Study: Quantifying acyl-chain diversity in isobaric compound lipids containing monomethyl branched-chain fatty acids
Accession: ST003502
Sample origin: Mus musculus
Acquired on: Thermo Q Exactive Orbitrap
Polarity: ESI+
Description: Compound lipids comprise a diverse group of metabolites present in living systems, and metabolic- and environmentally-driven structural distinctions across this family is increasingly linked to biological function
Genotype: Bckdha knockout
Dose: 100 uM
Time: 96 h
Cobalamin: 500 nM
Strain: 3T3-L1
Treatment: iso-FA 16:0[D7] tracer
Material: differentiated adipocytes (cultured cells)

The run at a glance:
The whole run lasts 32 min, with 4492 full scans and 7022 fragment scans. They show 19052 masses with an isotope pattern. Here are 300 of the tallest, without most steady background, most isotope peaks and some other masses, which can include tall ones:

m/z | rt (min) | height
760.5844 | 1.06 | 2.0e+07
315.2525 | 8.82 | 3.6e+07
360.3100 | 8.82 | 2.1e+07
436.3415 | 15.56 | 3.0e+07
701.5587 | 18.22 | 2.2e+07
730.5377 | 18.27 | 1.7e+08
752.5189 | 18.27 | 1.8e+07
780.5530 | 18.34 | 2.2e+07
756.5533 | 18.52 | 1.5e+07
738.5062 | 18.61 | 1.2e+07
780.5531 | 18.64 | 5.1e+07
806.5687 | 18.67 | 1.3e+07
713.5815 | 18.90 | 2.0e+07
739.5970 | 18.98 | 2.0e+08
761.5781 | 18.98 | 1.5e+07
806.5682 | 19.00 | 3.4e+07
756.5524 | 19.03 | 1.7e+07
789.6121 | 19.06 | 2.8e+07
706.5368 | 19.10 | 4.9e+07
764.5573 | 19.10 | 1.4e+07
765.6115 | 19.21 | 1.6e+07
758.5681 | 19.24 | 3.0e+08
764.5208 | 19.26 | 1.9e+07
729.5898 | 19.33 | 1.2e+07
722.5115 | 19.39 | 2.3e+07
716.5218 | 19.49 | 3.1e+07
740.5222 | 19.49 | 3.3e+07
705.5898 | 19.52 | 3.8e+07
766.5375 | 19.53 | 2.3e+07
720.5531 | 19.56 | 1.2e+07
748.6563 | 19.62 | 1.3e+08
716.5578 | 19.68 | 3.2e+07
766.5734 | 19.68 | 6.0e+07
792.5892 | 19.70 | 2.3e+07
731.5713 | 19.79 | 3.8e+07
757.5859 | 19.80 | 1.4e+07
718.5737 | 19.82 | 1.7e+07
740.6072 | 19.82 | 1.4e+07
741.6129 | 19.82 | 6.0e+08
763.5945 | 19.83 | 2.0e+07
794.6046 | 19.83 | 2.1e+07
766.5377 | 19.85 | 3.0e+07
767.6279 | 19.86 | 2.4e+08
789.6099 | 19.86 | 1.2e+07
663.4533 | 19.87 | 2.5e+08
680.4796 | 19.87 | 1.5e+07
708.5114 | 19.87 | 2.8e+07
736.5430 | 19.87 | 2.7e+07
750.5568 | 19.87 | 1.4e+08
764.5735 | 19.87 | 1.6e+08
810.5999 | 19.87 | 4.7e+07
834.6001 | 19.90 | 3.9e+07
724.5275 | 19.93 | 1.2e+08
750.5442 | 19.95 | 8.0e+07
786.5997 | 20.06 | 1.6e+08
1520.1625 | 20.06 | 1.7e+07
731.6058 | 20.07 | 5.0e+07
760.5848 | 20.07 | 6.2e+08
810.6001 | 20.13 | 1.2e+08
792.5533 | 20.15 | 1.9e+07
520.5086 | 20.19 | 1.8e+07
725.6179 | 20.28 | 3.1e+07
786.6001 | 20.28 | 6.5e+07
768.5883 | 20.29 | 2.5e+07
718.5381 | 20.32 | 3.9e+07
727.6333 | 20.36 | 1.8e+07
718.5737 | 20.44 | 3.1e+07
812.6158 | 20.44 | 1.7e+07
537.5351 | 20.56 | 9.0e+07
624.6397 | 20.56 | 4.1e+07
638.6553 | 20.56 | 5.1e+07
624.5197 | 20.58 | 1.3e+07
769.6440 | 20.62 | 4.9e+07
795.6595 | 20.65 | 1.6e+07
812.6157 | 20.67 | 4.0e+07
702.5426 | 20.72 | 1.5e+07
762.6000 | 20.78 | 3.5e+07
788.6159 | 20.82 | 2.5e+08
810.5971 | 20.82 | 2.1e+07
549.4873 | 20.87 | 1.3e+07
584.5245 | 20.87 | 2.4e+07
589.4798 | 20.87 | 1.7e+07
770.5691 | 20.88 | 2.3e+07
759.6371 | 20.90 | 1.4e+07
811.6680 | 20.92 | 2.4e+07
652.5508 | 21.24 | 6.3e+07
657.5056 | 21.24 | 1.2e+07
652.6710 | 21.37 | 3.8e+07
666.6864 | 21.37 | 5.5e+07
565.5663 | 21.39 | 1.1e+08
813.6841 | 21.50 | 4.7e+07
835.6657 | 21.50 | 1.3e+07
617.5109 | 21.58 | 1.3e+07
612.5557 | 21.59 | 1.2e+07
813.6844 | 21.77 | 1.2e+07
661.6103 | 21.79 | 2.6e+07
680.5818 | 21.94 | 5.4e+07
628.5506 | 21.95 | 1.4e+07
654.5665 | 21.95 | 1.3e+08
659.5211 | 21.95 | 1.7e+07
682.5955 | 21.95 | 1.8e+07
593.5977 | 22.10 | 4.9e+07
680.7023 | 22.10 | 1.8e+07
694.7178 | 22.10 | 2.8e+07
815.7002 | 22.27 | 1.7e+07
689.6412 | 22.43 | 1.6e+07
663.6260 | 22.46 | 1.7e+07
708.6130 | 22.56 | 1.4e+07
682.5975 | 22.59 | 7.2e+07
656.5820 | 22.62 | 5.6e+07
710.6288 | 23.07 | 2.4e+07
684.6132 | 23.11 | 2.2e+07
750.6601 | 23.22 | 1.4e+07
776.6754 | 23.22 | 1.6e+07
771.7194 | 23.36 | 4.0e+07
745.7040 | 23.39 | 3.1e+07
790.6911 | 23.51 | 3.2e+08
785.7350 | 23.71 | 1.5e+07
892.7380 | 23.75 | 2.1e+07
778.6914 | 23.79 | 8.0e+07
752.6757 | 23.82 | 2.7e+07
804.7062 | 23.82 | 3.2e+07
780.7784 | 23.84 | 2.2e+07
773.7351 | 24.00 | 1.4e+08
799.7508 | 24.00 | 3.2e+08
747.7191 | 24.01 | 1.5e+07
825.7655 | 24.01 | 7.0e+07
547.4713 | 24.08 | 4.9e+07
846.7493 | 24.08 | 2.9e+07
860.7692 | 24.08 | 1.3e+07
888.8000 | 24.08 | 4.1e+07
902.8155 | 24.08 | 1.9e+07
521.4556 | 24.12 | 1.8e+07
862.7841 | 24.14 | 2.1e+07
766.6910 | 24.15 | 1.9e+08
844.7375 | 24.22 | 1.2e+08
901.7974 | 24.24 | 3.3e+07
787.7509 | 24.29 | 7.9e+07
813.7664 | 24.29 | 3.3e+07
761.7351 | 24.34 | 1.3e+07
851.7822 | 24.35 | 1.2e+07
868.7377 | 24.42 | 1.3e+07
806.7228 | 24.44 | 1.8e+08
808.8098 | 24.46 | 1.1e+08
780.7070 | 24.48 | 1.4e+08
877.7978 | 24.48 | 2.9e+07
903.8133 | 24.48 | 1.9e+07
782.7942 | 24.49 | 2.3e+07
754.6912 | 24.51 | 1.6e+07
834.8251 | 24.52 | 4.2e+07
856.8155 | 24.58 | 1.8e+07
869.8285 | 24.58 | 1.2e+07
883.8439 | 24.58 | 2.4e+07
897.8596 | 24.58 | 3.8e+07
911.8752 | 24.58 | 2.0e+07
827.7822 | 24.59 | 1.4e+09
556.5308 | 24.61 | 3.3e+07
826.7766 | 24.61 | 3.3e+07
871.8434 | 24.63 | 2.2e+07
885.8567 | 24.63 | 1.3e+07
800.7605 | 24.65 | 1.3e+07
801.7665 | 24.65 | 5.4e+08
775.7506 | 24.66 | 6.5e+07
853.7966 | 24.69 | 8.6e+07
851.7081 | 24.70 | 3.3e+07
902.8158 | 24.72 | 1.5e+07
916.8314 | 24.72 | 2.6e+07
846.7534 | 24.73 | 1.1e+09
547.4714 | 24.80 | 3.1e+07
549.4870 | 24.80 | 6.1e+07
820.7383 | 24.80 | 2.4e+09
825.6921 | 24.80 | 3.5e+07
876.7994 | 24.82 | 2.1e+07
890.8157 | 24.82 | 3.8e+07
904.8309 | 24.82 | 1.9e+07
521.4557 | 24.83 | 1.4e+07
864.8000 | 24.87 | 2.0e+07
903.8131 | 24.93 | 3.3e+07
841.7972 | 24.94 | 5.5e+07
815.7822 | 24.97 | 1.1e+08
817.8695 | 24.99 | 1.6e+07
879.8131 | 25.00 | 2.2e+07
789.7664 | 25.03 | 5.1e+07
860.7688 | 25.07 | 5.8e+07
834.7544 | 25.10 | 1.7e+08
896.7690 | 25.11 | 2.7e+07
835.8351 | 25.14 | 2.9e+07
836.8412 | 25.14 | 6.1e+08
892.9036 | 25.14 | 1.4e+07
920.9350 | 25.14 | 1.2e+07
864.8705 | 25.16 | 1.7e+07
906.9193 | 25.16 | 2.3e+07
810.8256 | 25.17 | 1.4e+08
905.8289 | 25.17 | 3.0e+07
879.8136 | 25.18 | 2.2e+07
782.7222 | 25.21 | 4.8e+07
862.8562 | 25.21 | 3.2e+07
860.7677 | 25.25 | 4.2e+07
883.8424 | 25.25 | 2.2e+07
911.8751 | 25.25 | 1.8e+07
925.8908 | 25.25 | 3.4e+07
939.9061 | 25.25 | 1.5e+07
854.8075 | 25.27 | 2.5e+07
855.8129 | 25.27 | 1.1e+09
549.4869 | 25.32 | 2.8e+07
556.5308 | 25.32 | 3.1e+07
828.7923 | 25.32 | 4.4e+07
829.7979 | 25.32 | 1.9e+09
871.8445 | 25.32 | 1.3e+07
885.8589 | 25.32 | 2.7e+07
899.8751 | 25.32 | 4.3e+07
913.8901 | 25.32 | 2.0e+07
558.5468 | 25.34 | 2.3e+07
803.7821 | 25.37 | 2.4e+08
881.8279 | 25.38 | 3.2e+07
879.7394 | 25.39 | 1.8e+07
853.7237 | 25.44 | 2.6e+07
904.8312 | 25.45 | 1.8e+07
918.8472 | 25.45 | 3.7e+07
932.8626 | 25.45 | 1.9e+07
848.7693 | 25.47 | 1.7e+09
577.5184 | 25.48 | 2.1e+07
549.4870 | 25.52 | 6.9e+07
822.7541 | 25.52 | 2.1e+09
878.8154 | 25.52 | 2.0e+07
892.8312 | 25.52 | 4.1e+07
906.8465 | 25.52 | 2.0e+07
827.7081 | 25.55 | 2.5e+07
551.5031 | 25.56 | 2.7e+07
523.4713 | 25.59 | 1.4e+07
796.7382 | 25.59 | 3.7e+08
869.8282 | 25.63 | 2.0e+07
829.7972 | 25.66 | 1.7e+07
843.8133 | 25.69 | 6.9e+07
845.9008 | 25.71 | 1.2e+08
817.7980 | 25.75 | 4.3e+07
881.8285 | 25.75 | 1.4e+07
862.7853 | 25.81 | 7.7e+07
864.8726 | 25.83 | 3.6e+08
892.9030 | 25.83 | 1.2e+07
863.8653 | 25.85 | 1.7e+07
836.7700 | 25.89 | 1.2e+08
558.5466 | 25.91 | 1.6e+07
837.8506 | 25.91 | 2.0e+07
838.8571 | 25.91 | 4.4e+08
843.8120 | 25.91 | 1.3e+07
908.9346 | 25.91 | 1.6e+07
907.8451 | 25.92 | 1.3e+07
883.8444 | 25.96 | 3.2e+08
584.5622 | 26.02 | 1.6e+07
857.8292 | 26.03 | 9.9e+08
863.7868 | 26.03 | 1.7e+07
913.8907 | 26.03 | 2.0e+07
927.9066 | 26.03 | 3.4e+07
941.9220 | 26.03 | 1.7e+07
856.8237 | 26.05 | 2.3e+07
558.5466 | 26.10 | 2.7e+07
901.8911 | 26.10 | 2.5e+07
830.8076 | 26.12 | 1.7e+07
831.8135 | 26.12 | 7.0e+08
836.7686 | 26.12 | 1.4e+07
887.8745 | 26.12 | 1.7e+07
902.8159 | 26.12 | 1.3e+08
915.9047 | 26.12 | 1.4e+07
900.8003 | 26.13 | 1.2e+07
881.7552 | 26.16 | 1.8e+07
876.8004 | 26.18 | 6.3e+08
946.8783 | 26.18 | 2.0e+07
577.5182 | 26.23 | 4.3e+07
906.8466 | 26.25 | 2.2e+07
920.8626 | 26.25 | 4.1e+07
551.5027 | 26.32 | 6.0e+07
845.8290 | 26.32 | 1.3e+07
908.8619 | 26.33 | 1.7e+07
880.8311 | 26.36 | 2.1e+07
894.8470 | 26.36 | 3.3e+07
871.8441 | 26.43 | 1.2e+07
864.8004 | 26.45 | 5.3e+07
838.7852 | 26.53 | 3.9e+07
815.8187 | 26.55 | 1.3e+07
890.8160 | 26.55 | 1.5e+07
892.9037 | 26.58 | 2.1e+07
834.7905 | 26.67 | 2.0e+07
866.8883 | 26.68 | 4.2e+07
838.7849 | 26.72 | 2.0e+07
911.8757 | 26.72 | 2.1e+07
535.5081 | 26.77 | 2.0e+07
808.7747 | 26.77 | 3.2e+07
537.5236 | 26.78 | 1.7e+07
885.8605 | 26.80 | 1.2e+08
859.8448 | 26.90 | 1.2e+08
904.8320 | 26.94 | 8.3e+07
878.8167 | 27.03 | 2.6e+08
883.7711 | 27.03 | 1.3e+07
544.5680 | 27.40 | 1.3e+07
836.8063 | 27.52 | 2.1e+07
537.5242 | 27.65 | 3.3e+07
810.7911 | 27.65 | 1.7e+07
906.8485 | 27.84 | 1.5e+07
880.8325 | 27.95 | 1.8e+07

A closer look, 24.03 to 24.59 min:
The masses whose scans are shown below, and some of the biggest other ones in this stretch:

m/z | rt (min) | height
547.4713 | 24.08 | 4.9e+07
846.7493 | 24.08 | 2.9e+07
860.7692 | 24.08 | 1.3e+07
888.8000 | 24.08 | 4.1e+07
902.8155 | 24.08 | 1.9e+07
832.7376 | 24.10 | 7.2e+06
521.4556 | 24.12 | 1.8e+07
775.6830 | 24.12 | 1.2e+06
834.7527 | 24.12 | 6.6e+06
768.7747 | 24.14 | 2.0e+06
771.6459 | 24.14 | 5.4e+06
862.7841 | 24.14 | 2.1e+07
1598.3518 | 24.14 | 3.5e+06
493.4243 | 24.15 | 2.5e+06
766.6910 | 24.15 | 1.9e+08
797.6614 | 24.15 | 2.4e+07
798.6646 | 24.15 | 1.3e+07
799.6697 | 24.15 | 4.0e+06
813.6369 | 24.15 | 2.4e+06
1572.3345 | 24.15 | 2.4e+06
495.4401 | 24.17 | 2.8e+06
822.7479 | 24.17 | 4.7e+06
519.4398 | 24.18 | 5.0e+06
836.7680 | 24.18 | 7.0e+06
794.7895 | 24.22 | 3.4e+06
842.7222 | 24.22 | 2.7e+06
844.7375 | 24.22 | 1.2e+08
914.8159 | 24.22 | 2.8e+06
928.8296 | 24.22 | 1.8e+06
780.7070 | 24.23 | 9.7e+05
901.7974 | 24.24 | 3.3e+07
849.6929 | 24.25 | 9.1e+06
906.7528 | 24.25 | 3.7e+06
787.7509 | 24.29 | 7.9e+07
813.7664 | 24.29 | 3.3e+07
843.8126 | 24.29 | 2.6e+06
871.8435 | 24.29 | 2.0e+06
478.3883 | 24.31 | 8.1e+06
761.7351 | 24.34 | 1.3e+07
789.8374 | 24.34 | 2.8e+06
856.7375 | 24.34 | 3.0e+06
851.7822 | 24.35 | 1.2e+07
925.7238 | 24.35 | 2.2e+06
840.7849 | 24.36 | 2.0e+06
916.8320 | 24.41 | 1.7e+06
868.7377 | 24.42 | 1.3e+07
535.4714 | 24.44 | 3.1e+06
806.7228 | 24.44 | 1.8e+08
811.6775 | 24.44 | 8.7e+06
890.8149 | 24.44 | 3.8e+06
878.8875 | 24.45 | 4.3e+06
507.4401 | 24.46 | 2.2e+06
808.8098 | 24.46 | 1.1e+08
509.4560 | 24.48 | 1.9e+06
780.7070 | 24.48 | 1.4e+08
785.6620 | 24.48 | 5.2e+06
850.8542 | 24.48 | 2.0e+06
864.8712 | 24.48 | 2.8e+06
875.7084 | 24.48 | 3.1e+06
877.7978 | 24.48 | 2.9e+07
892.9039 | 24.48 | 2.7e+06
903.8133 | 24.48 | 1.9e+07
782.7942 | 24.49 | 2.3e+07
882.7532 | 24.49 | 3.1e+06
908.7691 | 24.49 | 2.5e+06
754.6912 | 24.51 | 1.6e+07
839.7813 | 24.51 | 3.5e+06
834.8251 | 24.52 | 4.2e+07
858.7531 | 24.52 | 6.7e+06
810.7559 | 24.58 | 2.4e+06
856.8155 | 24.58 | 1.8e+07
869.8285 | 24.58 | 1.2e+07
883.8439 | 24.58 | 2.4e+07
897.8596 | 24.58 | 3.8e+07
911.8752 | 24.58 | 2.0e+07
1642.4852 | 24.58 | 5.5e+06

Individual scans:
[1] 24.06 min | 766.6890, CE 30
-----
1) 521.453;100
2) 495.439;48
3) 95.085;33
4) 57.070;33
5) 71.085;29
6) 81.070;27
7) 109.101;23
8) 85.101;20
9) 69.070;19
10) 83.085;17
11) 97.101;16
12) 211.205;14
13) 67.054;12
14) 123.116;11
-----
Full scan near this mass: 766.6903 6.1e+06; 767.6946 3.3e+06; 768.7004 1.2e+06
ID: [M+NH4]+ of TG 44:1, C47H88O6 (rule-based lipid annotation).
Peak assignments:
- 521.453 = C33H61O4+
- 495.439 = C31H59O4+
- 211.205 = C14H27O+
- 123.116 = C9H15+
- 109.101 = C8H13+
- 97.101 = C7H13+
- 95.085 = C7H11+
- 85.101 = C6H13+
- 83.085 = C6H11+
- 81.070 = C6H9+
- 71.085 = C5H11+
- 69.070 = C5H9+
- 67.054 = C5H7+
- 57.070 = C4H9+

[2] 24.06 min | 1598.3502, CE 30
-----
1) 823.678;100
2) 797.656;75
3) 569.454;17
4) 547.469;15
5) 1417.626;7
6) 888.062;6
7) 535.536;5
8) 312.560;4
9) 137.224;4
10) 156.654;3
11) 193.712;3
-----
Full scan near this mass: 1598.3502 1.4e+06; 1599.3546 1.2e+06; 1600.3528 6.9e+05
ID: Best ion formula, uncertain: C102H181O12+. This ion alone may not settle the call. Some main peaks are unassigned, so the spectrum may be mixed.

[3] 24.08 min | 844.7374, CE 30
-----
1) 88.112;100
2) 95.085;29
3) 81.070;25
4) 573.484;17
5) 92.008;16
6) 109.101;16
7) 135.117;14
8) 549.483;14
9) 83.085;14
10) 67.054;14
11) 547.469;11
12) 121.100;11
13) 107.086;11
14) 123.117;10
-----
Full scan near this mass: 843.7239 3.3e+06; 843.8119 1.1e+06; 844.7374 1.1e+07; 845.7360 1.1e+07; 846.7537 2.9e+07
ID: Ion formula C53H98NO6+; adduct and structure open. Confidence 0.99. Class: Glycerolipids.
Peak assignments:
- 547.469 = C35H63O4+
- 135.117 = C10H15+
- 123.117 = C9H15+
- 121.100 = C9H13+
- 109.101 = C8H13+
- 107.086 = C8H11+
- 95.085 = C7H11+
- 83.085 = C6H11+
- 81.070 = C6H9+
- 67.054 = C5H7+

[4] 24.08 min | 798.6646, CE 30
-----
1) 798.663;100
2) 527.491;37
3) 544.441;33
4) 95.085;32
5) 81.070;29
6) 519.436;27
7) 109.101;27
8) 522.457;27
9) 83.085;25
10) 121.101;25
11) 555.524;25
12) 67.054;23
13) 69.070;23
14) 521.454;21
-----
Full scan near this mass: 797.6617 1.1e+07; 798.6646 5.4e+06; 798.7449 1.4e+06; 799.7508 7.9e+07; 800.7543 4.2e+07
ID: Ion formula C49H90NaO6+; adduct and structure open. Confidence 0.97. Class: Glycerolipids. What was isolated is the M+1 isotope of that ion.

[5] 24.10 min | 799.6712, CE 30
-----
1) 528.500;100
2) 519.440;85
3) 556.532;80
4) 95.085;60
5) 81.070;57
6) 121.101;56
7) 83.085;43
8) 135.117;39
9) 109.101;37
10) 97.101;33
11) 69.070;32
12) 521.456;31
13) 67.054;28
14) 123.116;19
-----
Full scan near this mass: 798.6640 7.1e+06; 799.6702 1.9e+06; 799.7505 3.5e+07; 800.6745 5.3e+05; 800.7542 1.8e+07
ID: Small ions: 135.117 C10H15+, 123.116 C9H15+, 121.101 C9H13+, 109.101 C8H13+, 97.101 C7H13+, 95.085 C7H11+, 83.085 C6H11+, 81.070 C6H9+, 69.070 C5H9+, 67.054 C5H7+. The spectrum may be mixed.

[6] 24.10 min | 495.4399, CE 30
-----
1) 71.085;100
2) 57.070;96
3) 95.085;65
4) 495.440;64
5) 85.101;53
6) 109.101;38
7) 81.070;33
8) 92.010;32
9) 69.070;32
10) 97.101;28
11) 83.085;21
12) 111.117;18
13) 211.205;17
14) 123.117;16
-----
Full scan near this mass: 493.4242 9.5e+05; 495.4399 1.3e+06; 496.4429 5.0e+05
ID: Comes out with scan 1, which has this ion among its fragments, so it may be a piece formed before the scan. From this scan alone: Ion formula C31H59O4+; adduct and structure open. Confidence 1.00. Class: Glycerolipids.
Peak assignments:
- 495.440 = C31H59O4+ (precursor)
- 211.205 = C14H27O+
- 123.117 = C9H15+
- 111.117 = C8H15+
- 109.101 = C8H13+
- 97.101 = C7H13+
- 95.085 = C7H11+
- 85.101 = C6H13+
- 83.085 = C6H11+
- 81.070 = C6H9+
- 71.085 = C5H11+
- 69.070 = C5H9+
- 57.070 = C4H9+

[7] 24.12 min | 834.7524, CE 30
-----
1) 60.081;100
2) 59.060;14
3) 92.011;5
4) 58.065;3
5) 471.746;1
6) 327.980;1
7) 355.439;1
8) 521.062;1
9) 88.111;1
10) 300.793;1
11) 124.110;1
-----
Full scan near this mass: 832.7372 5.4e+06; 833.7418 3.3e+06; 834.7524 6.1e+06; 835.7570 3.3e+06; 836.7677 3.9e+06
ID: Best ion formula, uncertain: C52H100NO6+. Confidence 0.67.

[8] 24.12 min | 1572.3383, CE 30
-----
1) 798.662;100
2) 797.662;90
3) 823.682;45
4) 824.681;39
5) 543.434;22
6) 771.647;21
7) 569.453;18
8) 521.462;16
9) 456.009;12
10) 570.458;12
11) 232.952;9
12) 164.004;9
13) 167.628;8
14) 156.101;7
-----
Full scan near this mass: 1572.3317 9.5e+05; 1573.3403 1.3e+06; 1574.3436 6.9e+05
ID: Best ion formula, uncertain: C98H180NaO12+. This ion alone may not settle the call. Some main peaks are unassigned, so the spectrum may be mixed.

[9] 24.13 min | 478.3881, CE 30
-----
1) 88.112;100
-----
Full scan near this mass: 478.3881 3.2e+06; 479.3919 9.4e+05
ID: Best ion formula, uncertain: C29H52NO4+. This scan alone may not settle the call. Confidence 0.88.
Peak assignments:
- 88.112 = C5H14N+

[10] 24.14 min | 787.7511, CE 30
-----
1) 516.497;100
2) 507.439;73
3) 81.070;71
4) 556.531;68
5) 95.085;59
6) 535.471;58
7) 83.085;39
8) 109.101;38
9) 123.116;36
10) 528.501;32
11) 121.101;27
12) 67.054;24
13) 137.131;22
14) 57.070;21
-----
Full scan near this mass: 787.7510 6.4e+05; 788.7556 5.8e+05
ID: Small ions: 123.116 C9H15+, 121.101 C9H13+, 109.101 C8H13+, 95.085 C7H11+, 83.085 C6H11+, 81.070 C6H9+, 67.054 C5H7+, 57.070 C4H9+.

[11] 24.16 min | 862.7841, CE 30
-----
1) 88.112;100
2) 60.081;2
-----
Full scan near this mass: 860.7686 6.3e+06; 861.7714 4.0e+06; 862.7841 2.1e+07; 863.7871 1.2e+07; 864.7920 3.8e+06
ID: Best ion formula, uncertain: C54H104NO6+. Confidence 0.83.

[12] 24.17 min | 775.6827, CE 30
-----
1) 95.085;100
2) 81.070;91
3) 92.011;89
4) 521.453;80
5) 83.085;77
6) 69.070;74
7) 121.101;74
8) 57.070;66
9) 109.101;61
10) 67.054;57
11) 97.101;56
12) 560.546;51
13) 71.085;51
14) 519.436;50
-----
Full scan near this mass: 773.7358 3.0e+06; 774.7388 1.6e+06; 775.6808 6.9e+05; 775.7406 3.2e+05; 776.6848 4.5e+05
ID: Likely formula C49H90O6 ([M+H]+, ion C49H91O6+). Confidence 0.93. Class: Glycerolipids.
Peak assignments:
- 121.101 = C9H13+
- 109.101 = C8H13+
- 97.101 = C7H13+
- 95.085 = C7H11+
- 83.085 = C6H11+
- 81.070 = C6H9+
- 71.085 = C5H11+
- 69.070 = C5H9+
- 67.054 = C5H7+
- 57.070 = C4H9+

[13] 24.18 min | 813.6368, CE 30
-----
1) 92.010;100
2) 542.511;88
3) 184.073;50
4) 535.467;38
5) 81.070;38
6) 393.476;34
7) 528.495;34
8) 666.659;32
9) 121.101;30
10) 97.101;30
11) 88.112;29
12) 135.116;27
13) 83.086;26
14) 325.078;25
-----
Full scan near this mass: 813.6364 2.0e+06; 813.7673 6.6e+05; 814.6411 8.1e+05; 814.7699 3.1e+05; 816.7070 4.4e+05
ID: Elutes with scan 12, and the two masses fit one molecule, C49H90O6, as [M+H]+ there and [M+K]+ here. Going by this scan only: Small ions: 135.116 C10H15+, 121.101 C9H13+, 97.101 C7H13+, 88.112 C5H14N+, 83.086 C6H11+, 81.070 C6H9+.

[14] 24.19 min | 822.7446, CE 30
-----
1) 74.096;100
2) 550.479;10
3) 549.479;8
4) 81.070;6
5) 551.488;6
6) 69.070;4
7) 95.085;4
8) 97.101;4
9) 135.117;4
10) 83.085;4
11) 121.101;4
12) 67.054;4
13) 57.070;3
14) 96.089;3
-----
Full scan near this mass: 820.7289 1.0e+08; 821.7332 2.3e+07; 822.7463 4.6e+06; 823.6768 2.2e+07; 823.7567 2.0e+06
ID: Small ions: 81.070 C6H9+, 74.096 C4H12N+.

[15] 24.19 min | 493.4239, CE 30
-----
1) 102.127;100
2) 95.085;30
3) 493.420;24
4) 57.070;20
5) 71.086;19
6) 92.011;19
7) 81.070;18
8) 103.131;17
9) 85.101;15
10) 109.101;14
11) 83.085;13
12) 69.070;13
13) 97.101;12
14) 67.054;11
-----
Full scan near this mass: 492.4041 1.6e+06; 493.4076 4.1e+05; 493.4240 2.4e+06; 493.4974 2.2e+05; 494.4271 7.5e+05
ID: Ion formula C31H57O4+; adduct and structure open. Possibly formed in the source. Confidence 0.98.
Peak assignments:
- 493.420 = C31H57O4+ (precursor)
- 109.101 = C8H13+
- 97.101 = C7H13+
- 95.085 = C7H11+
- 85.101 = C6H13+
- 83.085 = C6H11+
- 81.070 = C6H9+
- 71.086 = C5H11+
- 69.070 = C5H9+
- 67.054 = C5H7+
- 57.070 = C4H9+

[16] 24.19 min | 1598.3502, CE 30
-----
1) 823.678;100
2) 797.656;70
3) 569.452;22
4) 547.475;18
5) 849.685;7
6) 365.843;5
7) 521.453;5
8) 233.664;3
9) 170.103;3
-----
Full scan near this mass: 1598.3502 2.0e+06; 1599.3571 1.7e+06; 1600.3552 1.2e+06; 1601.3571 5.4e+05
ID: Best ion formula, uncertain: C102H181O12+. This ion alone may not settle the call. Some main peaks are unassigned, so the spectrum may be mixed.

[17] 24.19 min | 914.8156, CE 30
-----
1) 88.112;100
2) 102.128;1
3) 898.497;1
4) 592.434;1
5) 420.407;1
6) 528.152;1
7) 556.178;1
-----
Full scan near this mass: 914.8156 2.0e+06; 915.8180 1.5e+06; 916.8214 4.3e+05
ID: Best ion formula, uncertain: C58H108NO6+. Confidence 0.71.

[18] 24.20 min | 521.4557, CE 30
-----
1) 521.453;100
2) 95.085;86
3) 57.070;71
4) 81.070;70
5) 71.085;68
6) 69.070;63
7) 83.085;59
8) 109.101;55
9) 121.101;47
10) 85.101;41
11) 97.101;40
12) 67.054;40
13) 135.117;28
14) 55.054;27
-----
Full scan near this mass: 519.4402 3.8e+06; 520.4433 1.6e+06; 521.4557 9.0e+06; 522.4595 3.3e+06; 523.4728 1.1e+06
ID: Ion formula C33H61O4+; adduct and structure open. Confidence 0.99. Class: Glycerolipids.
Peak assignments:
- 521.453 = C33H61O4+ (precursor)
- 135.117 = C10H15+
- 121.101 = C9H13+
- 109.101 = C8H13+
- 97.101 = C7H13+
- 95.085 = C7H11+
- 85.101 = C6H13+
- 83.085 = C6H11+
- 81.070 = C6H9+
- 71.085 = C5H11+
- 69.070 = C5H9+
- 67.054 = C5H7+
- 57.070 = C4H9+
- 55.054 = C4H7+

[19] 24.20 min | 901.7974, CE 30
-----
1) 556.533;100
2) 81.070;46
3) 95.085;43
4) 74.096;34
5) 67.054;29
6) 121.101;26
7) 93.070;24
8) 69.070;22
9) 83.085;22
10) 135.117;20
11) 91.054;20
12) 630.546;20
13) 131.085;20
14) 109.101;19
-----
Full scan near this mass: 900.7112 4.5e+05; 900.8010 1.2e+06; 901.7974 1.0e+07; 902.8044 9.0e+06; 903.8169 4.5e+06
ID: Small ions: 135.117 C10H15+, 131.085 C10H11+, 121.101 C9H13+, 109.101 C8H13+, 95.085 C7H11+, 93.070 C7H9+, 91.054 C7H7+, 83.085 C6H11+, 81.070 C6H9+, 74.096 C4H12N+, 69.070 C5H9+, 67.054 C5H7+. Possible markers: 91.054 (benzyl or tropylium).

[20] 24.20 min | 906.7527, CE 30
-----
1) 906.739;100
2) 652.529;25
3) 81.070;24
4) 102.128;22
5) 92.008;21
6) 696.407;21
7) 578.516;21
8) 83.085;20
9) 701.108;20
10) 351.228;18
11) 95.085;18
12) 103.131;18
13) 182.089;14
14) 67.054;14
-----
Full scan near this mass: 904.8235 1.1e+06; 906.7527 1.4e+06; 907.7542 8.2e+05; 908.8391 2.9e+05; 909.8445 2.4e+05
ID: Best ion formula, uncertain: C58H100NO6+. Confidence 0.86.
Peak assignments:
- 652.529 = C42H70NO4+
- 95.085 = C7H11+
- 83.085 = C6H11+
- 81.070 = C6H9+
- 67.054 = C5H7+

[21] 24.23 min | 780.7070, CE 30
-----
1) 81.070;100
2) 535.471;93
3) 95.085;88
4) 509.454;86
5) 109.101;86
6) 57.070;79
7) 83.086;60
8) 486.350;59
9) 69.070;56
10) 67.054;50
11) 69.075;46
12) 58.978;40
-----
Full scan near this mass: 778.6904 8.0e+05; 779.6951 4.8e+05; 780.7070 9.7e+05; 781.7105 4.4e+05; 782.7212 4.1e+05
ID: Likely formula C48H90O6 ([M+NH4]+, ion C48H94NO6+). Confidence 1.00. Class: Glycerolipids.
Peak assignments:
- 535.471 = C34H63O4+
- 509.454 = C32H61O4+
- 109.101 = C8H13+
- 95.085 = C7H11+
- 83.086 = C6H11+
- 81.070 = C6H9+
- 69.070 = C5H9+
- 67.054 = C5H7+
- 57.070 = C4H9+

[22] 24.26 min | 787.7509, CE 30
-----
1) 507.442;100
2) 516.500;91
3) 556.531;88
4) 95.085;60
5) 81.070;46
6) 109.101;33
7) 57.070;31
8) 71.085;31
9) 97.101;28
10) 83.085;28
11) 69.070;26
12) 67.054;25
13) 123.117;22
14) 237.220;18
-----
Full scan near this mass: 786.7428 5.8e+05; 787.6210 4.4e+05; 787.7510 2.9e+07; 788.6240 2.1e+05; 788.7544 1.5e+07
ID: Small ions: 123.117 C9H15+, 109.101 C8H13+, 97.101 C7H13+, 95.085 C7H11+, 83.085 C6H11+, 81.070 C6H9+, 71.085 C5H11+, 69.070 C5H9+, 67.054 C5H7+, 57.070 C4H9+.

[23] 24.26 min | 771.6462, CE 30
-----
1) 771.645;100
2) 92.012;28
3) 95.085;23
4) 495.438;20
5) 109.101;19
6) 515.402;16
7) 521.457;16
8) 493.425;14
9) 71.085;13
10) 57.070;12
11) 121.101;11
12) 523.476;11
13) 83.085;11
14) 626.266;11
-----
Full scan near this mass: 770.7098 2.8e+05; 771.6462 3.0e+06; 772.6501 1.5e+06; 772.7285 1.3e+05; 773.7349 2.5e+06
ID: This mass peaks at the same time as that of scan 1, and the two masses fit one molecule, C47H88O6, as [M+NH4]+ there and [M+Na]+ here. That would make the ion C47H88NaO6+.
Peak assignments:
- 771.645 = C47H88NaO6+ (precursor)
- 521.457 = C33H61O4+
- 495.438 = C29H60NaO4+
- 493.425 = C31H57O4+
- 121.101 = C9H13+
- 109.101 = C8H13+
- 95.085 = C7H11+
- 83.085 = C6H11+
- 71.085 = C5H11+
- 57.070 = C4H9+

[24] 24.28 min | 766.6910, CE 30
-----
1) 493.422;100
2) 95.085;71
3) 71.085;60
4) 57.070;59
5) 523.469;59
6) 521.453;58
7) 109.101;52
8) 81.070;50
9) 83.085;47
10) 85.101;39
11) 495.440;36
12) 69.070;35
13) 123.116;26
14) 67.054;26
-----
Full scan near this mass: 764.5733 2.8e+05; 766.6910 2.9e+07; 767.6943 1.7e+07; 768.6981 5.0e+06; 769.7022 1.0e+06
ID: Level 3: TG 44:1 | C47H88O6 | [M+NH4]+.
Peak assignments:
- 523.469 = C33H63O4+
- 521.453 = C33H61O4+
- 495.440 = C31H59O4+
- 123.116 = C9H15+
- 109.101 = C8H13+
- 95.085 = C7H11+
- 85.101 = C6H13+
- 83.085 = C6H11+
- 81.070 = C6H9+
- 71.085 = C5H11+
- 69.070 = C5H9+
- 67.054 = C5H7+
- 57.070 = C4H9+

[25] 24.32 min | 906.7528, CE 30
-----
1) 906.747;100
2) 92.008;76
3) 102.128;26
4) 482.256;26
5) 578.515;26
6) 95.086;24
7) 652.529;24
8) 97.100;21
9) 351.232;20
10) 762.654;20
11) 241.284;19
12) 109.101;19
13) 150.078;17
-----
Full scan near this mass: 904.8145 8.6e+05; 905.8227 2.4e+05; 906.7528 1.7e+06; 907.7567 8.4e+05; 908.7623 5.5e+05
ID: Best ion formula, uncertain: C58H100NO6+. This scan alone may not settle the call.

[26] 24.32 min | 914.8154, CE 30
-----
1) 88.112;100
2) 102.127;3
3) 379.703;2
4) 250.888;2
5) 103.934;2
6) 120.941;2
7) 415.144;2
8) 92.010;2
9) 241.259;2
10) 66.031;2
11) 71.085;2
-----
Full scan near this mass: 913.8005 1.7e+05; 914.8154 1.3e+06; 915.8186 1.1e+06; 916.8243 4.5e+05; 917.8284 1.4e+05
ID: Best ion formula, uncertain: C58H108NO6+. Confidence 0.84.

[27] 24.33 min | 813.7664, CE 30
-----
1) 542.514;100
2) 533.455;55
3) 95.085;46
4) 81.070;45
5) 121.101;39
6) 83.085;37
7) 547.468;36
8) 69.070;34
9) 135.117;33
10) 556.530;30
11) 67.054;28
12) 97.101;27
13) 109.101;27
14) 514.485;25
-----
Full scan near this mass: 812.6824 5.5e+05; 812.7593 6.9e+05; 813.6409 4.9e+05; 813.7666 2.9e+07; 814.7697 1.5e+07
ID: Small ions: 135.117 C10H15+, 121.101 C9H13+, 109.101 C8H13+, 97.101 C7H13+, 95.085 C7H11+, 83.085 C6H11+, 81.070 C6H9+, 69.070 C5H9+, 67.054 C5H7+.

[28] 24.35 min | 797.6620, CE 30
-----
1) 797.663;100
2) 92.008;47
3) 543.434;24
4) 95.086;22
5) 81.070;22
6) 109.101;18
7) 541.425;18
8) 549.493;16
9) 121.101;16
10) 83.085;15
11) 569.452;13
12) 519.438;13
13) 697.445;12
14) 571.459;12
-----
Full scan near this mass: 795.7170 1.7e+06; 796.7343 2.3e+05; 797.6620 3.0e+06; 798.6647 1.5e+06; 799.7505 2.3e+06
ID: Ion formula C49H90NaO6+; adduct and structure open. This scan alone may not settle the call.

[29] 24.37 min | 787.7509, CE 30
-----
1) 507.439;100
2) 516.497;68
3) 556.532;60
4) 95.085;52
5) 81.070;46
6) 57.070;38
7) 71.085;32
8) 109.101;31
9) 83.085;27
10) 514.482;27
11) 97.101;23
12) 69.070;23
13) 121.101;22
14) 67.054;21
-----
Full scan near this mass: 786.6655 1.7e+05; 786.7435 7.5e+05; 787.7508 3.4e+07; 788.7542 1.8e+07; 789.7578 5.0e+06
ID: Small ions: 121.101 C9H13+, 109.101 C8H13+, 97.101 C7H13+, 95.085 C7H11+, 83.085 C6H11+, 81.070 C6H9+, 71.085 C5H11+, 69.070 C5H9+, 67.054 C5H7+, 57.070 C4H9+.

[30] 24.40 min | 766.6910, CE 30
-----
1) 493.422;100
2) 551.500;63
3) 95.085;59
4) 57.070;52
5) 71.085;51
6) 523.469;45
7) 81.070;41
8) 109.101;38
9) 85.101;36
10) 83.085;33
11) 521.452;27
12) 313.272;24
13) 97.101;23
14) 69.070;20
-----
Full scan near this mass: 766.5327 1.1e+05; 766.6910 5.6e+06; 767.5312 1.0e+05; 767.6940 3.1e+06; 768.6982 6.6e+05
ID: [M+NH4]+ of TG 44:1, C47H88O6 (rule-based lipid annotation).
Peak assignments:
- 313.272 = C19H37O3+
- 109.101 = C8H13+
- 97.101 = C7H13+
- 95.085 = C7H11+
- 85.101 = C6H13+
- 83.085 = C6H11+
- 81.070 = C6H9+
- 71.085 = C5H11+
- 69.070 = C5H9+
- 57.070 = C4H9+

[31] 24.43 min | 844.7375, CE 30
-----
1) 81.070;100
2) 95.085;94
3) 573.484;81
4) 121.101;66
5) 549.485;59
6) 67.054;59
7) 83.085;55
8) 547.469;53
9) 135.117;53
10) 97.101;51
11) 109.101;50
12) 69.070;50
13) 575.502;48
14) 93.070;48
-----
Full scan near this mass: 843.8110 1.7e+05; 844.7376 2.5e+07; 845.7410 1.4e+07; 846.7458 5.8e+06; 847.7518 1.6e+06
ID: Lipid: TG 50:4 (C53H94O6, [M+NH4]+).
Peak assignments:
- 575.502 = C37H67O4+
- 573.484 = C37H65O4+
- 549.485 = C35H65O4+
- 547.469 = C35H63O4+
- 135.117 = C10H15+
- 121.101 = C9H13+
- 109.101 = C8H13+
- 97.101 = C7H13+
- 95.085 = C7H11+
- 93.070 = C7H9+
- 83.085 = C6H11+
- 81.070 = C6H9+
- 69.070 = C5H9+
- 67.054 = C5H7+

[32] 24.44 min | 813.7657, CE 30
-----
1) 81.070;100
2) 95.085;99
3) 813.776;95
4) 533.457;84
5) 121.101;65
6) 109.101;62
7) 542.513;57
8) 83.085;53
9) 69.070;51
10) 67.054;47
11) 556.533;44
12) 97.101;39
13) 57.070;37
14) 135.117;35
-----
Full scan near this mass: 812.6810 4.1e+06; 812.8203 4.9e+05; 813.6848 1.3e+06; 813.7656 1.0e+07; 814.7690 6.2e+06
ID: Small ions: 121.101 C9H13+, 109.101 C8H13+, 97.101 C7H13+, 95.085 C7H11+, 83.085 C6H11+, 81.070 C6H9+, 69.070 C5H9+, 67.054 C5H7+, 57.070 C4H9+.

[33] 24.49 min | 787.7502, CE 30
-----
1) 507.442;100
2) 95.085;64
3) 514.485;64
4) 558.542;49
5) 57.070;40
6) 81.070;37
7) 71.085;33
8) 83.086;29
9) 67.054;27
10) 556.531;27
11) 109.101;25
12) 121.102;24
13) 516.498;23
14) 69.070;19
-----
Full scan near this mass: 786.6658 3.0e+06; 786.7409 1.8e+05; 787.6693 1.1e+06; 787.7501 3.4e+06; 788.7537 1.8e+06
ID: Small ions: 109.101 C8H13+, 95.085 C7H11+, 83.086 C6H11+, 81.070 C6H9+, 71.085 C5H11+, 69.070 C5H9+, 67.054 C5H7+, 57.070 C4H9+.

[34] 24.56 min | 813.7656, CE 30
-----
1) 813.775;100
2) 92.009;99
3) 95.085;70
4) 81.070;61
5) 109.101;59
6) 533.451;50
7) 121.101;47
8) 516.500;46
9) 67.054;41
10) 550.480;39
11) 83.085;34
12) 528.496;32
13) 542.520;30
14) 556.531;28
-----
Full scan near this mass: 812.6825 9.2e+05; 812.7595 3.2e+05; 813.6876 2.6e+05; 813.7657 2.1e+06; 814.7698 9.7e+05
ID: Small ions: 121.101 C9H13+, 109.101 C8H13+, 95.085 C7H11+, 83.085 C6H11+, 81.070 C6H9+, 67.054 C5H7+.

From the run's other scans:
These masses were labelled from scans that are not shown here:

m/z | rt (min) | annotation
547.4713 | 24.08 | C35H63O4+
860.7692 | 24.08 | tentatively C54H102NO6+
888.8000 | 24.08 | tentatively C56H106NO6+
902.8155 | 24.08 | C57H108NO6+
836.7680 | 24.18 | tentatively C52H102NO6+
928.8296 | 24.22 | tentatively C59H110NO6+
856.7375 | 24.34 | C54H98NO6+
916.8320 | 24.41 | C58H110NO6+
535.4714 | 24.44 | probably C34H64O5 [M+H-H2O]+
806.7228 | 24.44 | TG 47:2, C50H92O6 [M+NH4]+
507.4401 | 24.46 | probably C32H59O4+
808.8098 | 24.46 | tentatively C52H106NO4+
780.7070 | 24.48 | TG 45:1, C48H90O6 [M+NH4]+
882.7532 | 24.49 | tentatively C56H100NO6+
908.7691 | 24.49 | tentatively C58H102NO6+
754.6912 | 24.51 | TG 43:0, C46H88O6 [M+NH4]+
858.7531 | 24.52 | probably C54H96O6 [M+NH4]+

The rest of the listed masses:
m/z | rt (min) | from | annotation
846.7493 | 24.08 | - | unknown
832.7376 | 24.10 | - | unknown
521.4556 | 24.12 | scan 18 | C33H61O4+
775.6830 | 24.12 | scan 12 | probably C49H90O6 [M+H]+
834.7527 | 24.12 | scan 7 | tentatively C52H100NO6+
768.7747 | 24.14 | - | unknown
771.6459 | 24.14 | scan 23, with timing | probably [M+Na]+ of the molecule that gives 766.6910 (TG 44:1)
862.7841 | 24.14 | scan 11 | tentatively C54H104NO6+
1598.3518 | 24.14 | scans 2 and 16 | tentatively C102H181O12+ (the spectrum may be mixed)
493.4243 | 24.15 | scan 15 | probably C31H57O4+
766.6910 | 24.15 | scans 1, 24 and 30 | TG 44:1, C47H88O6 [M+NH4]+
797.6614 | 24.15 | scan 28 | probably C49H90NaO6+
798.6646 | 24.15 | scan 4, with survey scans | probably an isotope peak of 797.6614
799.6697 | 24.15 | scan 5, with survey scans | probably an isotope peak of 797.6614
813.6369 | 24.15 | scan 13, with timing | probably [M+K]+ of the molecule that gives 775.6830 (C49H90O6)
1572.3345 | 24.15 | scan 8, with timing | probably [2M+Na]+ of the molecule that gives 775.6830 (C49H90O6)
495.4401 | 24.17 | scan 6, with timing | C31H59O4+, probably an in-source fragment of the molecule that gives 766.6910 (TG 44:1)
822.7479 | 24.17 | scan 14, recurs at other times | unknown (perhaps background, or a peak's tail)
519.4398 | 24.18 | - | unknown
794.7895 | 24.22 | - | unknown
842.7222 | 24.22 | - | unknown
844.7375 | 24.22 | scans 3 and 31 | TG 50:4, C53H94O6 [M+NH4]+
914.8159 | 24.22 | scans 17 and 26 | tentatively C58H108NO6+
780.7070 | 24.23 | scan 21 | probably C48H90O6 [M+NH4]+
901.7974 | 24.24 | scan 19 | unknown
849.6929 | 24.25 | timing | probably [M+Na]+ of the molecule that gives 844.7375 (TG 50:4)
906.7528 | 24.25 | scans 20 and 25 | tentatively C58H100NO6+
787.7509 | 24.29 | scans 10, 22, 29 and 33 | unknown
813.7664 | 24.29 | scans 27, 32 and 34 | unknown
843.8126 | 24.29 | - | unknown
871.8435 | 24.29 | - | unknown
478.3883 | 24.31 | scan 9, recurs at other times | tentatively C29H52NO4+ (perhaps background, or a peak's tail)
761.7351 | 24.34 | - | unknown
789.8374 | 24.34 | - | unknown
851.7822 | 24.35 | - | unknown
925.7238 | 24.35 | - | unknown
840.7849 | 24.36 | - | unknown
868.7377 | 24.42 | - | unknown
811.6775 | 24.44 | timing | probably [M+Na]+ of the molecule that gives 806.7228 (TG 47:2)
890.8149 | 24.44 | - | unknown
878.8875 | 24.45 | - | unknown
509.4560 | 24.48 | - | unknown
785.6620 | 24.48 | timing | probably [M+Na]+ of the molecule that gives 780.7070 (TG 45:1)
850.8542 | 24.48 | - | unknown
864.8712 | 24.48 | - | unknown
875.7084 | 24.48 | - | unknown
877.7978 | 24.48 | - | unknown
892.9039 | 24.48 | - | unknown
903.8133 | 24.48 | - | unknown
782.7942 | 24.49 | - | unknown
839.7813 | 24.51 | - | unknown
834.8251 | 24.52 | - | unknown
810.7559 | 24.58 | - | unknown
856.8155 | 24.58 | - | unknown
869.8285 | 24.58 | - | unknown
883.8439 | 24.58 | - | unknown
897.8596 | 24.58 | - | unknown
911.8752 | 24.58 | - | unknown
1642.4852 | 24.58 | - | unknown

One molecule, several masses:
- At 24.12 min, 3 masses probably come from one molecule, C49H90O6: 775.6830 [M+H]+, 813.6369 [M+K]+ and 1572.3345 [2M+Na]+.
- At 24.15 min, 3 masses probably come from one molecule, TG 44:1 (C47H88O6): 766.6910 [M+NH4]+, 771.6459 [M+Na]+ and 495.4401 fragment.
- At 24.22 min, 2 masses probably come from one molecule, TG 50:4 (C53H94O6): 844.7375 [M+NH4]+ and 849.6929 [M+Na]+.
- At 24.44 min, 2 masses probably come from one molecule, TG 47:2 (C50H92O6): 806.7228 [M+NH4]+ and 811.6775 [M+Na]+.
- At 24.48 min, 2 masses probably come from one molecule, TG 45:1 (C48H90O6): 780.7070 [M+NH4]+ and 785.6620 [M+Na]+.